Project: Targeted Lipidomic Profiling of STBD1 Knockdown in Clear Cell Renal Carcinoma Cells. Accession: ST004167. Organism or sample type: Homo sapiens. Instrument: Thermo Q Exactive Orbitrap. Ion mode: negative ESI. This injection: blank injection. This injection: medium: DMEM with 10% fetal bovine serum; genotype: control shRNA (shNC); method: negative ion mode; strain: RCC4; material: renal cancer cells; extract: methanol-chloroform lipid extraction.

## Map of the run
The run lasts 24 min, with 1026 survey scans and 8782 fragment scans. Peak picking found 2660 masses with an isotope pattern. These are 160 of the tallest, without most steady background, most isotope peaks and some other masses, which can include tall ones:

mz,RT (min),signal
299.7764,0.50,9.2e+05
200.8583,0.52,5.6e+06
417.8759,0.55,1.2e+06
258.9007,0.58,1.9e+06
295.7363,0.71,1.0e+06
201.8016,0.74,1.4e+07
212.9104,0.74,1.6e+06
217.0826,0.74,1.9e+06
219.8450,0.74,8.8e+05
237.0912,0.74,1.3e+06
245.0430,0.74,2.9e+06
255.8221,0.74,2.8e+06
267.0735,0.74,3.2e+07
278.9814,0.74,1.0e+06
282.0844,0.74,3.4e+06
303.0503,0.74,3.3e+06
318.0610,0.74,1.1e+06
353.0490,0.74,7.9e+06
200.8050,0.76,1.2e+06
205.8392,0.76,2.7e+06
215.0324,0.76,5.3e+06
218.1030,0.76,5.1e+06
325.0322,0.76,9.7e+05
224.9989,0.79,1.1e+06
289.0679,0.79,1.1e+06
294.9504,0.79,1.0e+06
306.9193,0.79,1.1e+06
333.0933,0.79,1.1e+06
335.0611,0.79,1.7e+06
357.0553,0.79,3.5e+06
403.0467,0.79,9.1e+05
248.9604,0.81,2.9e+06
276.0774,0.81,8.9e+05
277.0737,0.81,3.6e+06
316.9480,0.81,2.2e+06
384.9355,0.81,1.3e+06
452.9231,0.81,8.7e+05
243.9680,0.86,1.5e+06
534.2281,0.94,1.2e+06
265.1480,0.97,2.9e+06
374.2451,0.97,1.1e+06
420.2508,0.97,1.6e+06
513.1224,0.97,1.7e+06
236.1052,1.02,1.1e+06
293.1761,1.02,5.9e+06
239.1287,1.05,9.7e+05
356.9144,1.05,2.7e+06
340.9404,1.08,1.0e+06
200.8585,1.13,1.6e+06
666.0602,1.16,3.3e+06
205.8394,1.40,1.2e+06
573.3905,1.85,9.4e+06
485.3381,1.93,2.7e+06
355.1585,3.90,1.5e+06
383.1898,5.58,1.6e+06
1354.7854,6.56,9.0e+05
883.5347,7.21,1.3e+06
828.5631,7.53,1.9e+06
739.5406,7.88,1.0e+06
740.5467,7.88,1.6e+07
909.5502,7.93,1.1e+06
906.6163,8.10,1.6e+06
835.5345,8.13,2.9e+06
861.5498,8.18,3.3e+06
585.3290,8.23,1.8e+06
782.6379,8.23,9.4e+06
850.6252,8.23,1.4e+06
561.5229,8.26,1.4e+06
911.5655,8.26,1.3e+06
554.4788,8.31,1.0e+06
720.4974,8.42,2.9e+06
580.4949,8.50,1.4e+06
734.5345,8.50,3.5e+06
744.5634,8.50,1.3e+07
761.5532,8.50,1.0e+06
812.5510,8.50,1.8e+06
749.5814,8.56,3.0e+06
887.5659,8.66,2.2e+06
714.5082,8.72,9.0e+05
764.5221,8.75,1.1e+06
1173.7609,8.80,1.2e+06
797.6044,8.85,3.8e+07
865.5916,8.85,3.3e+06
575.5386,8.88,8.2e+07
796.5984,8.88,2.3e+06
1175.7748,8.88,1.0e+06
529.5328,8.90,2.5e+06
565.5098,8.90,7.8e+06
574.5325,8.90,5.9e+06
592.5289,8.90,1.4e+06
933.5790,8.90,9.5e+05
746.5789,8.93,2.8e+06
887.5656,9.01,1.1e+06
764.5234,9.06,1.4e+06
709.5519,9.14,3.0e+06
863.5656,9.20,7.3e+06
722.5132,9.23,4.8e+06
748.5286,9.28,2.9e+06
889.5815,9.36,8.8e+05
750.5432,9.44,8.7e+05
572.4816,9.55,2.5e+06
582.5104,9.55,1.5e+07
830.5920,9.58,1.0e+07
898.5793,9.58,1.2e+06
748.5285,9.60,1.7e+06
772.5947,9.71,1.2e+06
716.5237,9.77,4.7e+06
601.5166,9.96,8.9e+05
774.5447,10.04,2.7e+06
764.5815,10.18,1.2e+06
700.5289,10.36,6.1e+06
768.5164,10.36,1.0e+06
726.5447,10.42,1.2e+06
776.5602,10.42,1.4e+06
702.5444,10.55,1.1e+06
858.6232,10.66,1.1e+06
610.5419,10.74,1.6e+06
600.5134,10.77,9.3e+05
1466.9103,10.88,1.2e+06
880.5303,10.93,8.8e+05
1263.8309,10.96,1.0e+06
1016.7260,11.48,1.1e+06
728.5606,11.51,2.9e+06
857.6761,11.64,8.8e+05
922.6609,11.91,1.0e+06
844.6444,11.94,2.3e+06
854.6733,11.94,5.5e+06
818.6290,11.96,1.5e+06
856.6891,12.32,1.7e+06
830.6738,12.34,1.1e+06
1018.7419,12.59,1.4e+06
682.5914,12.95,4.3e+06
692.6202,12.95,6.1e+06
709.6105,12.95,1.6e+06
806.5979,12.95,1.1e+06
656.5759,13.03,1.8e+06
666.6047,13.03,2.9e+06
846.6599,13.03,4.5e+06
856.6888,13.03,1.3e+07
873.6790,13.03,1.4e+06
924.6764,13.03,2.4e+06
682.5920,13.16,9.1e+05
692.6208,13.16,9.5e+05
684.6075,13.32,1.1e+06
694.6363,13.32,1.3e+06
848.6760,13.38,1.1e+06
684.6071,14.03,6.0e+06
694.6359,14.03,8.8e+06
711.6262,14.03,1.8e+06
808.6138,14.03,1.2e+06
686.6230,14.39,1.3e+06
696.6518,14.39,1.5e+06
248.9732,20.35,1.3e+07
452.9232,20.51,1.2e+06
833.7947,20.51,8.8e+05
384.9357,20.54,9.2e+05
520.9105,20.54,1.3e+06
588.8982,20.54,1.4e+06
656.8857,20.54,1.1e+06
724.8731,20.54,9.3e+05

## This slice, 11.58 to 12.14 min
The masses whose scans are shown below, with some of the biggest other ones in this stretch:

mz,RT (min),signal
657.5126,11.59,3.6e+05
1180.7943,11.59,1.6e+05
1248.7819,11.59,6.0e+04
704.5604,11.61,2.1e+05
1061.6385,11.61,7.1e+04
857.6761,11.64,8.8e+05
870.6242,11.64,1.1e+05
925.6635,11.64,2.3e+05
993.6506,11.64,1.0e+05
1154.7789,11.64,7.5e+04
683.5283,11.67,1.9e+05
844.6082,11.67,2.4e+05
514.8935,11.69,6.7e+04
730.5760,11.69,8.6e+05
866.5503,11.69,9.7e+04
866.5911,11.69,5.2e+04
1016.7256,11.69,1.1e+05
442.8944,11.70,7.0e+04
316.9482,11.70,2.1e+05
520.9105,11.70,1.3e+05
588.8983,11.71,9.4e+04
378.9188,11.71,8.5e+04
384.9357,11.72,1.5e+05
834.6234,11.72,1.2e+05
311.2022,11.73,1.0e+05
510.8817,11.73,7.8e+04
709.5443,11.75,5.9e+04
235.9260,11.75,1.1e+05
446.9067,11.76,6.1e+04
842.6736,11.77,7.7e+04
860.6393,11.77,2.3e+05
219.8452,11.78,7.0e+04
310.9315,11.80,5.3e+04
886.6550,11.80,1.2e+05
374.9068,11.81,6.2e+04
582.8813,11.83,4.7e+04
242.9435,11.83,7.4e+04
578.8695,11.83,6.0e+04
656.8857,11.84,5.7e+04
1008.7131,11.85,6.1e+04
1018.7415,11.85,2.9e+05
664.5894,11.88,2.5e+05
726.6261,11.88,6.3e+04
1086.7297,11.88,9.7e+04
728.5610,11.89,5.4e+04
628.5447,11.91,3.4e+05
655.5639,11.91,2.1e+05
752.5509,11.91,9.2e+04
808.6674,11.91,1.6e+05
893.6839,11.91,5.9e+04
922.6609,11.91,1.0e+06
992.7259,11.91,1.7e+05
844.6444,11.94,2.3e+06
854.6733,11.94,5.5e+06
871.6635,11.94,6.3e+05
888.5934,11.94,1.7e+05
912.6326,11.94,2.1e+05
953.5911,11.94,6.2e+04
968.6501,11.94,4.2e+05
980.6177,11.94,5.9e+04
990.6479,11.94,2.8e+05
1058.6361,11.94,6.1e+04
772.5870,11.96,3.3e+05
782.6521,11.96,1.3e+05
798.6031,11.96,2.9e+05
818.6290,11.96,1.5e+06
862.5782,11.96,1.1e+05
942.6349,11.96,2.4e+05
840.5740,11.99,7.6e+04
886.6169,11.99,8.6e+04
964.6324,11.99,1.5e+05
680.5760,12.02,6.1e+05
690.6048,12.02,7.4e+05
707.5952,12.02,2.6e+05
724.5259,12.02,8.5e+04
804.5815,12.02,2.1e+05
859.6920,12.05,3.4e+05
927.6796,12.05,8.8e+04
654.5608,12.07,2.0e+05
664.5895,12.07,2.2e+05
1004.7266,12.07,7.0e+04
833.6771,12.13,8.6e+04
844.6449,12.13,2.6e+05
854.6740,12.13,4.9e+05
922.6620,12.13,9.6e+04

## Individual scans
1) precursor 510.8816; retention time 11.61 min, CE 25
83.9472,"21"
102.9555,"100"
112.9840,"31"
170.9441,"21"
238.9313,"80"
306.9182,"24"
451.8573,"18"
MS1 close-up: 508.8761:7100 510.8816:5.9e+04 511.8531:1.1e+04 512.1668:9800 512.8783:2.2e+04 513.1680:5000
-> Reads as inorganic or metal-containing ion. (p = 0.80)

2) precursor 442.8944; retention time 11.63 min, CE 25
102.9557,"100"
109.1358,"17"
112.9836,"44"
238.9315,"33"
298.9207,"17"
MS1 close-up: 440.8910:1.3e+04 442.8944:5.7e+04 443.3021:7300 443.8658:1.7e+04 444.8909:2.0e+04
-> Reads as inorganic or metal-containing ion. (p = 0.65)

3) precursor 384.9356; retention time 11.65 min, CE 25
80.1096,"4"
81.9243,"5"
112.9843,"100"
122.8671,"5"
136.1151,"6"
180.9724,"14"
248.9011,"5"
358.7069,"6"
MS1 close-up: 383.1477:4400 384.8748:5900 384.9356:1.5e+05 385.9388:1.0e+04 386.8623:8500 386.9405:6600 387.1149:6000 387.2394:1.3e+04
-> Reads as inorganic or metal-containing ion. (p = 0.65)

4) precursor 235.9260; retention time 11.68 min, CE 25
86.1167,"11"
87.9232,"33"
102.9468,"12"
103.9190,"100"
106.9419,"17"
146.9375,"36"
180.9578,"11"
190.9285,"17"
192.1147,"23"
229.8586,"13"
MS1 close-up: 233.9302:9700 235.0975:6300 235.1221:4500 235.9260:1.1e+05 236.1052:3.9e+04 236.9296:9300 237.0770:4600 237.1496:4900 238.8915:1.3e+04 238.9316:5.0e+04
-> Reads as inorganic or metal-containing ion. (p = 0.80)

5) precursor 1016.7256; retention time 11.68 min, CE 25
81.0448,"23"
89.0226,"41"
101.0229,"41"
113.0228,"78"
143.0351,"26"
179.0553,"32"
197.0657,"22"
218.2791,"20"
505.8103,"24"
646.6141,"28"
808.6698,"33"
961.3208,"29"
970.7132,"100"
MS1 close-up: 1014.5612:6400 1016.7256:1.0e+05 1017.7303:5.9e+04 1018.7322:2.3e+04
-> Composition C55H102NO15-; not identified further.

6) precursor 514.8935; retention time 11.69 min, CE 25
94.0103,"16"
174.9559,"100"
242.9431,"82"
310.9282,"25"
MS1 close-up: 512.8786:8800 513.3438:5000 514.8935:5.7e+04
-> Reads as inorganic or metal-containing ion. (p = 0.80)

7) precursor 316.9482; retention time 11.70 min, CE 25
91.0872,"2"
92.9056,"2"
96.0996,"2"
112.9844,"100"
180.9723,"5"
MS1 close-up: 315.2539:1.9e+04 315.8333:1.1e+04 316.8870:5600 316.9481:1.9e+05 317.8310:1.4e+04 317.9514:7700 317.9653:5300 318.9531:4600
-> Reads as inorganic or metal-containing ion. (p = 0.65)

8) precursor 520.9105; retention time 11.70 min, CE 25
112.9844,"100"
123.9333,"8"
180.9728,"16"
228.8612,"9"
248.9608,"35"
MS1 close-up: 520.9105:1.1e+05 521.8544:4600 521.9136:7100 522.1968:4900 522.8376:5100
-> Reads as inorganic or metal-containing ion. (p = 0.80)

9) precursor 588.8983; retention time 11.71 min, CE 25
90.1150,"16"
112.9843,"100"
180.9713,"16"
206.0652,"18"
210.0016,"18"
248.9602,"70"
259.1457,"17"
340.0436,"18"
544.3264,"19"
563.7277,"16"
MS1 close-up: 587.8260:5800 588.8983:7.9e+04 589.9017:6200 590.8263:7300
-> Reads as inorganic or metal-containing ion. (p = 0.80)

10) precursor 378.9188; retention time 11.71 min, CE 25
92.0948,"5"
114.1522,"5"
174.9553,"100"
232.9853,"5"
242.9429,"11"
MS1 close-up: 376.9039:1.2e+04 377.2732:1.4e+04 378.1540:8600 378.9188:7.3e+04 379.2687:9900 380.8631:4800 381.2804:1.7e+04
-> Reads as inorganic or metal-containing ion. (p = 0.65)

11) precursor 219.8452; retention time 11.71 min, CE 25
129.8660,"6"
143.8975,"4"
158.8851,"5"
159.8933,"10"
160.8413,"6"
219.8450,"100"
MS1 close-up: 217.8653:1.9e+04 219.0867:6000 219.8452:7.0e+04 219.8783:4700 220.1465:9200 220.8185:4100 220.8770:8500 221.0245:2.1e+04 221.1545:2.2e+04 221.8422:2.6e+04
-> Reads as inorganic or metal-containing ion. (p = 0.80)

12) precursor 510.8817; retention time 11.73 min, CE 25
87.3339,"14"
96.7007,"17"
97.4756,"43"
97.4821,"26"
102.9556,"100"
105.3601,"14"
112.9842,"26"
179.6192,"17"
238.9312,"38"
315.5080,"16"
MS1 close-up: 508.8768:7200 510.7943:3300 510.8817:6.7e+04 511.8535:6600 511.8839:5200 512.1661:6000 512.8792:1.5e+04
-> Reads as inorganic or metal-containing ion. (p = 0.80)

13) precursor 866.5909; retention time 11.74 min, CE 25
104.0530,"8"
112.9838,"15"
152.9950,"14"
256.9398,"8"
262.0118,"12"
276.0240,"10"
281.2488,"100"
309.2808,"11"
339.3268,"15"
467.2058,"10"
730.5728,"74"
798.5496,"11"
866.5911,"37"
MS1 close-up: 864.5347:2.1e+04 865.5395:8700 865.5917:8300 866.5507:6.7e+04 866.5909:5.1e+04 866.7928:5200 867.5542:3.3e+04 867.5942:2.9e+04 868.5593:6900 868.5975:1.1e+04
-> Likely the lipid PS 40:1 (C46H88NO10P, [M+Na-2H]-). Another ion of the same compound would help confirm this. (p = 0.86) The spectrum may be mixed.

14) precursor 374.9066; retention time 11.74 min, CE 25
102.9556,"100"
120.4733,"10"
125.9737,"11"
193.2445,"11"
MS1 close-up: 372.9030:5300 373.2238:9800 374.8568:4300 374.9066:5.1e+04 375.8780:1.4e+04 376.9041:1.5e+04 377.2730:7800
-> Probably not a sample metabolite as such: salt cluster ion, C5H5O10ClNa5-. This scan alone may not settle the call. (p = 0.95)

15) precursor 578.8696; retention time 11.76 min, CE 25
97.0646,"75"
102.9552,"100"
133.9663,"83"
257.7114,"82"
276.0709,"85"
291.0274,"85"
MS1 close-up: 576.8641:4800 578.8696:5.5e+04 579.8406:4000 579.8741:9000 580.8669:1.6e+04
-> Reads as inorganic or metal-containing ion. This scan alone may not settle the call. (p = 0.78)

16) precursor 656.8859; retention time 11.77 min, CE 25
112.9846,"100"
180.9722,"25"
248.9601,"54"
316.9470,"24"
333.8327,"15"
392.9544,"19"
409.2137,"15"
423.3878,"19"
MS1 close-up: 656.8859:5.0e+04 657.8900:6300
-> Reads as inorganic or metal-containing ion. (p = 0.80)

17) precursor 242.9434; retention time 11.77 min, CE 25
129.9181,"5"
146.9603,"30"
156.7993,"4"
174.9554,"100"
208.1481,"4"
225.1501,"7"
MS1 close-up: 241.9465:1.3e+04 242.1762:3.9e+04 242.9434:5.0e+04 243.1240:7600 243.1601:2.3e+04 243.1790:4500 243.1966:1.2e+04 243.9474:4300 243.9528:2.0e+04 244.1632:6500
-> Reads as inorganic or metal-containing ion. This scan alone may not settle the call. (p = 0.78) The spectrum may be mixed.

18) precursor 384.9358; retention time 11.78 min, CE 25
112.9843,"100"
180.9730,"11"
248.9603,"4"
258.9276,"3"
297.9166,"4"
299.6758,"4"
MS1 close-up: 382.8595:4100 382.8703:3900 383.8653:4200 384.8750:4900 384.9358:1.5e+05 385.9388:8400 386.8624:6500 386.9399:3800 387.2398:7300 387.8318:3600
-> Probably not a sample metabolite as such: salt cluster ion, C6O6F9Na2-. (p = 0.96)

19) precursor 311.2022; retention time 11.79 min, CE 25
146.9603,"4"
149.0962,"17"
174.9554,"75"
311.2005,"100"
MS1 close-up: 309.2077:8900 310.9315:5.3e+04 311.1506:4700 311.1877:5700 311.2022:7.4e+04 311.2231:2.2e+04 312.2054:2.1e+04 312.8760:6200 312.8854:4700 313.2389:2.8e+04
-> Tentative composition C21H27O2-. The spectrum may be mixed.

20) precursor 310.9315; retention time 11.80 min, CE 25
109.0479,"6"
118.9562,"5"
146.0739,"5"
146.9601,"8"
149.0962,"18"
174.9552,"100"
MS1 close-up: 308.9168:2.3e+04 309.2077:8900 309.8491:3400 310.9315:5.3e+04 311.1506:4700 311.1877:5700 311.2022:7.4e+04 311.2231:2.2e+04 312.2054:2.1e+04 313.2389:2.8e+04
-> Reads as inorganic or metal-containing ion. (p = 0.80) The spectrum may be mixed.

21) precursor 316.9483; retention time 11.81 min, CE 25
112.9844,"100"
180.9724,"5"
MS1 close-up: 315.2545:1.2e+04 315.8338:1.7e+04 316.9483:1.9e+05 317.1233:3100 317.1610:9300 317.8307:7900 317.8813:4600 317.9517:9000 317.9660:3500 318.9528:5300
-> Reads as inorganic or metal-containing ion. (p = 0.80)

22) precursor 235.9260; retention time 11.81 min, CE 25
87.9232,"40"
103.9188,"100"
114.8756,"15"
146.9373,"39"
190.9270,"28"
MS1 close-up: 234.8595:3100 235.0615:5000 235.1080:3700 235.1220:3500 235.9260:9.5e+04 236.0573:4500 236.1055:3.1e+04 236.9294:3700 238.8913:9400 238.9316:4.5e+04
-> Reads as inorganic or metal-containing ion. (p = 0.65)

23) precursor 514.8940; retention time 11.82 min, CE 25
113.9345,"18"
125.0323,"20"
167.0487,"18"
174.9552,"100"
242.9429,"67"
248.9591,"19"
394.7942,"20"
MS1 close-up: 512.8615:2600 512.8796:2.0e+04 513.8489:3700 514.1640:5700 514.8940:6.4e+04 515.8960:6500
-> Reads as inorganic or metal-containing ion. (p = 0.65)

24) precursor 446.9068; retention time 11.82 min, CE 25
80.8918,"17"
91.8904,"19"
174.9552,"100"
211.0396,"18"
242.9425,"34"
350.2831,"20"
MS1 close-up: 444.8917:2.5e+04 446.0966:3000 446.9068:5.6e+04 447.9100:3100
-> Reads as inorganic or metal-containing ion. (p = 0.65)

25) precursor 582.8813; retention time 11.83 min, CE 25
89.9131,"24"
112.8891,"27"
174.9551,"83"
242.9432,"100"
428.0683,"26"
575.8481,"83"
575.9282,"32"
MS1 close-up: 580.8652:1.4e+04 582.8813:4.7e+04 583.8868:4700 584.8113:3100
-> Reads as inorganic or metal-containing ion. (p = 0.65)

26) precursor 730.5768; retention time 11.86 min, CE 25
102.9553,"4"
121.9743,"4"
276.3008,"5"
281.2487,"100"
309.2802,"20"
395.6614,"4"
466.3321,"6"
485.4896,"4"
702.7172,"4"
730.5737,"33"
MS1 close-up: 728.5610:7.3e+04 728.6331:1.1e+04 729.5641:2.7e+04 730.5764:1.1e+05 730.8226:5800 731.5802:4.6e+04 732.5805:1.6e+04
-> C41H81NO7P-; most likely C41H82NO7P as [M-H]-. No structure assigned. (p = 0.98) Likely class: Glycerophospholipids.

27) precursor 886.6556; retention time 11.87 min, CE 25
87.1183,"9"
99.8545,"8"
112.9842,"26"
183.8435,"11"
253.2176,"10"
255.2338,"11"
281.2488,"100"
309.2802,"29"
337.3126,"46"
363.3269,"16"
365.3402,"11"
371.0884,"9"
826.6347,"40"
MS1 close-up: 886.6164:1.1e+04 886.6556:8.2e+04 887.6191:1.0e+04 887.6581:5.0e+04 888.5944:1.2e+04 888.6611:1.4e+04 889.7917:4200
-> [M+HCOO]- of PC 40:2, C48H92NO8P (rule-based lipid annotation).

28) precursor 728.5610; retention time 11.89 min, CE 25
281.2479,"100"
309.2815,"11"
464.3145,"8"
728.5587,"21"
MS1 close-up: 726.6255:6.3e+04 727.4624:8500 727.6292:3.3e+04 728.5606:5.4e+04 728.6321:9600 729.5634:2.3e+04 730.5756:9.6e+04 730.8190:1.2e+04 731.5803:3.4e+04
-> C41H79NO7P-; most likely C41H80NO7P as [M-H]-. No structure assigned. (p = 0.99) Likely class: Glycerophospholipids.

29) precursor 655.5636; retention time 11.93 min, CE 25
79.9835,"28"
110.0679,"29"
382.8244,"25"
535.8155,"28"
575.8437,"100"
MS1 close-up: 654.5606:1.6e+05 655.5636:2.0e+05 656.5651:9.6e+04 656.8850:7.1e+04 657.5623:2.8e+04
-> Reads as inorganic or metal-containing ion. (p = 0.65)

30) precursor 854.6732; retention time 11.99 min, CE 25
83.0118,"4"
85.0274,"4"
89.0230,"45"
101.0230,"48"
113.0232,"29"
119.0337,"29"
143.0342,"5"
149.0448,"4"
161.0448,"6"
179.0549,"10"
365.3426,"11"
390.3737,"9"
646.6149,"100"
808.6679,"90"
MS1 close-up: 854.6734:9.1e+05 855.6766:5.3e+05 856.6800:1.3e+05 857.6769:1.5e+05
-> Composition C49H92NO10-; not identified further. (p = 1.00)

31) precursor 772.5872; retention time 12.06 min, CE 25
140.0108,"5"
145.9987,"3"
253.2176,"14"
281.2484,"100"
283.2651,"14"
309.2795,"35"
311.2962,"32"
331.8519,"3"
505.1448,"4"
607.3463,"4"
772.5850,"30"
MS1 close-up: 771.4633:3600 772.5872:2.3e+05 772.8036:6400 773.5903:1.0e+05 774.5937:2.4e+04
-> Level 3: PE 38:1 | C43H84NO8P | [M-H]-.

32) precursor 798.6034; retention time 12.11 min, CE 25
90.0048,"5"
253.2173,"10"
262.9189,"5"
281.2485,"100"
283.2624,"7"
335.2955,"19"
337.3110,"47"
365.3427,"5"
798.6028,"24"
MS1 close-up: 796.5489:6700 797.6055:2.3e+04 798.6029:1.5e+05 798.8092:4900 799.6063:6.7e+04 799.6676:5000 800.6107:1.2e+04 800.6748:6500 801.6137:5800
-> Composition C45H85NO8P-; not identified further. (p = 0.99) Likely class: Glycerophospholipids.

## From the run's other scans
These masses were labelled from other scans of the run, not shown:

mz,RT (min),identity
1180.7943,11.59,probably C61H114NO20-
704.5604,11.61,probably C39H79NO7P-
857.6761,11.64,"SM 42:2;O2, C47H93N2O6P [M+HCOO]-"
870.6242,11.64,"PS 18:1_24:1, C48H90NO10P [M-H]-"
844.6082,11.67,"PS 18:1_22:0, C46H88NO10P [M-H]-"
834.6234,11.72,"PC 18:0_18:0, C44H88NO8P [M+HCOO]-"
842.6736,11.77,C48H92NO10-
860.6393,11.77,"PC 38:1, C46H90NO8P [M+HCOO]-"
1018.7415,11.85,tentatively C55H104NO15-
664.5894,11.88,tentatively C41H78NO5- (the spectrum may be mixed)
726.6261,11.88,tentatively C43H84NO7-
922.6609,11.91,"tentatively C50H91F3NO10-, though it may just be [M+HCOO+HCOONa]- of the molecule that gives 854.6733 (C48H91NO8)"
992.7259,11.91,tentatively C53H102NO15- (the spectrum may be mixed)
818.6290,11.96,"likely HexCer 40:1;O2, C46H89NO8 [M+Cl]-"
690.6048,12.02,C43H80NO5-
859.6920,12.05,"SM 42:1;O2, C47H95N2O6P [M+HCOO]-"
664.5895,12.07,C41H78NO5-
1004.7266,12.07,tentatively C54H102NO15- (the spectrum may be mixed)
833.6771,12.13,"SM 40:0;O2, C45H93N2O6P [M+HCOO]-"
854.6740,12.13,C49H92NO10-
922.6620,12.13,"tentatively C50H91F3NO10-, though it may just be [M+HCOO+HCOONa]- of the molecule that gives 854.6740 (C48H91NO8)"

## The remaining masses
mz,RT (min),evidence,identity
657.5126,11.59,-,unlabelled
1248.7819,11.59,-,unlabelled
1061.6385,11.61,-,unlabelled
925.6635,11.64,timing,probably [M+HCOO+HCOONa]- of the molecule that gives 857.6761 (SM 42:2;O2)
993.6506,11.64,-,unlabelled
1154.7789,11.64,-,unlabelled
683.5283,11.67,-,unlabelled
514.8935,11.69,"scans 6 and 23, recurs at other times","probably an inorganic or metal-containing ion (perhaps background, or a peak's tail)"
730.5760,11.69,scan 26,probably C41H82NO7P [M-H]-
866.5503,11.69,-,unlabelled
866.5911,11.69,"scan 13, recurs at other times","likely PS 40:1, C46H88NO10P [M+Na-2H]- (the spectrum may be mixed) (perhaps background, or a peak's tail)"
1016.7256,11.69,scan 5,probably C55H102NO15-
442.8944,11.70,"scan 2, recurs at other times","probably an inorganic or metal-containing ion (perhaps background, or a peak's tail)"
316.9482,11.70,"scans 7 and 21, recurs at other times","probably an inorganic or metal-containing ion (perhaps background, or a peak's tail)"
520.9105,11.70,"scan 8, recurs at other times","probably an inorganic or metal-containing ion (perhaps background, or a peak's tail)"
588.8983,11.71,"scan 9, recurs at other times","probably an inorganic or metal-containing ion (perhaps background, or a peak's tail)"
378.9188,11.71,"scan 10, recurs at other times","probably an inorganic or metal-containing ion (perhaps background, or a peak's tail)"
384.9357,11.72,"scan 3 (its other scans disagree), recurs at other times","probably an inorganic or metal-containing ion (perhaps background, or a peak's tail)"
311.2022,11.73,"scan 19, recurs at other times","tentatively C21H27O2- (the spectrum may be mixed) (perhaps background, or a peak's tail)"
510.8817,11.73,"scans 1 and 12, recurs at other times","probably an inorganic or metal-containing ion (perhaps background, or a peak's tail)"
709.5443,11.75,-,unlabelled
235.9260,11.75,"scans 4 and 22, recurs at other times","probably an inorganic or metal-containing ion (perhaps background, or a peak's tail)"
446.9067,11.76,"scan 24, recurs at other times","probably an inorganic or metal-containing ion (perhaps background, or a peak's tail)"
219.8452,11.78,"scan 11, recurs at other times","probably an inorganic or metal-containing ion (perhaps background, or a peak's tail)"
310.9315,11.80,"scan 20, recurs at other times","probably an inorganic or metal-containing ion (perhaps background, or a peak's tail)"
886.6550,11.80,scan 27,"PC 40:2, C48H92NO8P [M+HCOO]-"
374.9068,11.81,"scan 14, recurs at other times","probably a salt cluster ion (perhaps background, or a peak's tail)"
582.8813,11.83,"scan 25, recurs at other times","probably an inorganic or metal-containing ion (perhaps background, or a peak's tail)"
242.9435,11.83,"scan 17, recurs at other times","probably an inorganic or metal-containing ion (perhaps background, or a peak's tail)"
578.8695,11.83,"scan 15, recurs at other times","probably an inorganic or metal-containing ion (perhaps background, or a peak's tail)"
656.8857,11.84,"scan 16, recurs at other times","probably an inorganic or metal-containing ion (perhaps background, or a peak's tail)"
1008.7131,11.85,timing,probably [M+Cl]- of the molecule that gives 1018.7415 (tentatively C54H103NO13)
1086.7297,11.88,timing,probably [M+HCOO+HCOONa]- of the molecule that gives 1018.7415 (tentatively C54H103NO13)
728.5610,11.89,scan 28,probably C41H80NO7P [M-H]-
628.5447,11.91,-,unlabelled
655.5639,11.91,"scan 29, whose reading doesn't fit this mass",unlabelled
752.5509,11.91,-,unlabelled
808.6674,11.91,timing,probably [M-H]- of the molecule that gives 854.6733 (C48H91NO8)
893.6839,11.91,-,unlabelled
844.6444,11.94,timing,probably [M+Cl]- of the molecule that gives 854.6733 (C48H91NO8)
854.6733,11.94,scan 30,"C49H92NO10-, which with 808.6674, 844.6444 and 871.6635 fits [M+HCOO]- of C48H91NO8"
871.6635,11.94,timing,probably [M+NO3]- of the molecule that gives 854.6733 (C48H91NO8)
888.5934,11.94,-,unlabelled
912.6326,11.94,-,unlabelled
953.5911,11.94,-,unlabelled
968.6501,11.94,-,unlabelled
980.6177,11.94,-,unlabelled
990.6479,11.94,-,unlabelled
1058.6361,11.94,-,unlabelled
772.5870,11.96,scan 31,"PE 38:1, C43H84NO8P [M-H]-"
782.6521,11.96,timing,probably [M-H]- of the molecule that gives 818.6290 (likely HexCer 40:1;O2)
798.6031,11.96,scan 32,C45H85NO8P-
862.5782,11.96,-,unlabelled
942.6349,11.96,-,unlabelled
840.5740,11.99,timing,probably [M-H+HCOONa]- of the molecule that gives 772.5870 (PE 38:1)
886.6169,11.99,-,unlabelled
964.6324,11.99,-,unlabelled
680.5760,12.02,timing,probably [M+Cl]- of the molecule that gives 690.6048 (C42H79NO3)
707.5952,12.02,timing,probably [M+NO3]- of the molecule that gives 690.6048 (C42H79NO3)
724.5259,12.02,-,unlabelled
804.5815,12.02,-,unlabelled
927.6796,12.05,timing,probably [M+HCOO+HCOONa]- of the molecule that gives 859.6920 (SM 42:1;O2)
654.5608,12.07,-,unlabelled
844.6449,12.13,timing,probably [M+Cl]- of the molecule that gives 854.6740 (C48H91NO8)

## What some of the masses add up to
- At 11.64 min, 2 masses probably come from one molecule, SM 42:2;O2 (C47H93N2O6P): 857.6761 [M+HCOO]- and 925.6635 [M+HCOO+HCOONa]-.
- At 11.85 min, 3 masses probably come from one molecule, C54H103NO13: 1018.7415 [M+HCOO]-, 1008.7131 [M+Cl]- and 1086.7297 [M+HCOO+HCOONa]-.
- At 11.94 min, 4 masses probably come from one molecule, C48H91NO8: 854.6733 [M+HCOO]-, 808.6674 [M-H]-, 844.6444 [M+Cl]- and 871.6635 [M+NO3]-.
- At 11.96 min, 2 masses probably come from one molecule, PE 38:1 (C43H84NO8P): 772.5870 [M-H]- and 840.5740 [M-H+HCOONa]-.
- At 11.96 min, 2 masses probably come from one molecule, likely HexCer 40:1;O2 (C46H89NO8): 818.6290 [M+Cl]- and 782.6521 [M-H]-.
- At 12.02 min, 3 masses probably come from one molecule, C42H79NO3: 690.6048 [M+HCOO]-, 680.5760 [M+Cl]- and 707.5952 [M+NO3]-.
- At 12.05 min, 2 masses probably come from one molecule, SM 42:1;O2 (C47H95N2O6P): 859.6920 [M+HCOO]- and 927.6796 [M+HCOO+HCOONa]-.
- At 12.13 min, 2 masses probably come from one molecule, C48H91NO8: 854.6740 [M+HCOO]- and 844.6449 [M+Cl]-.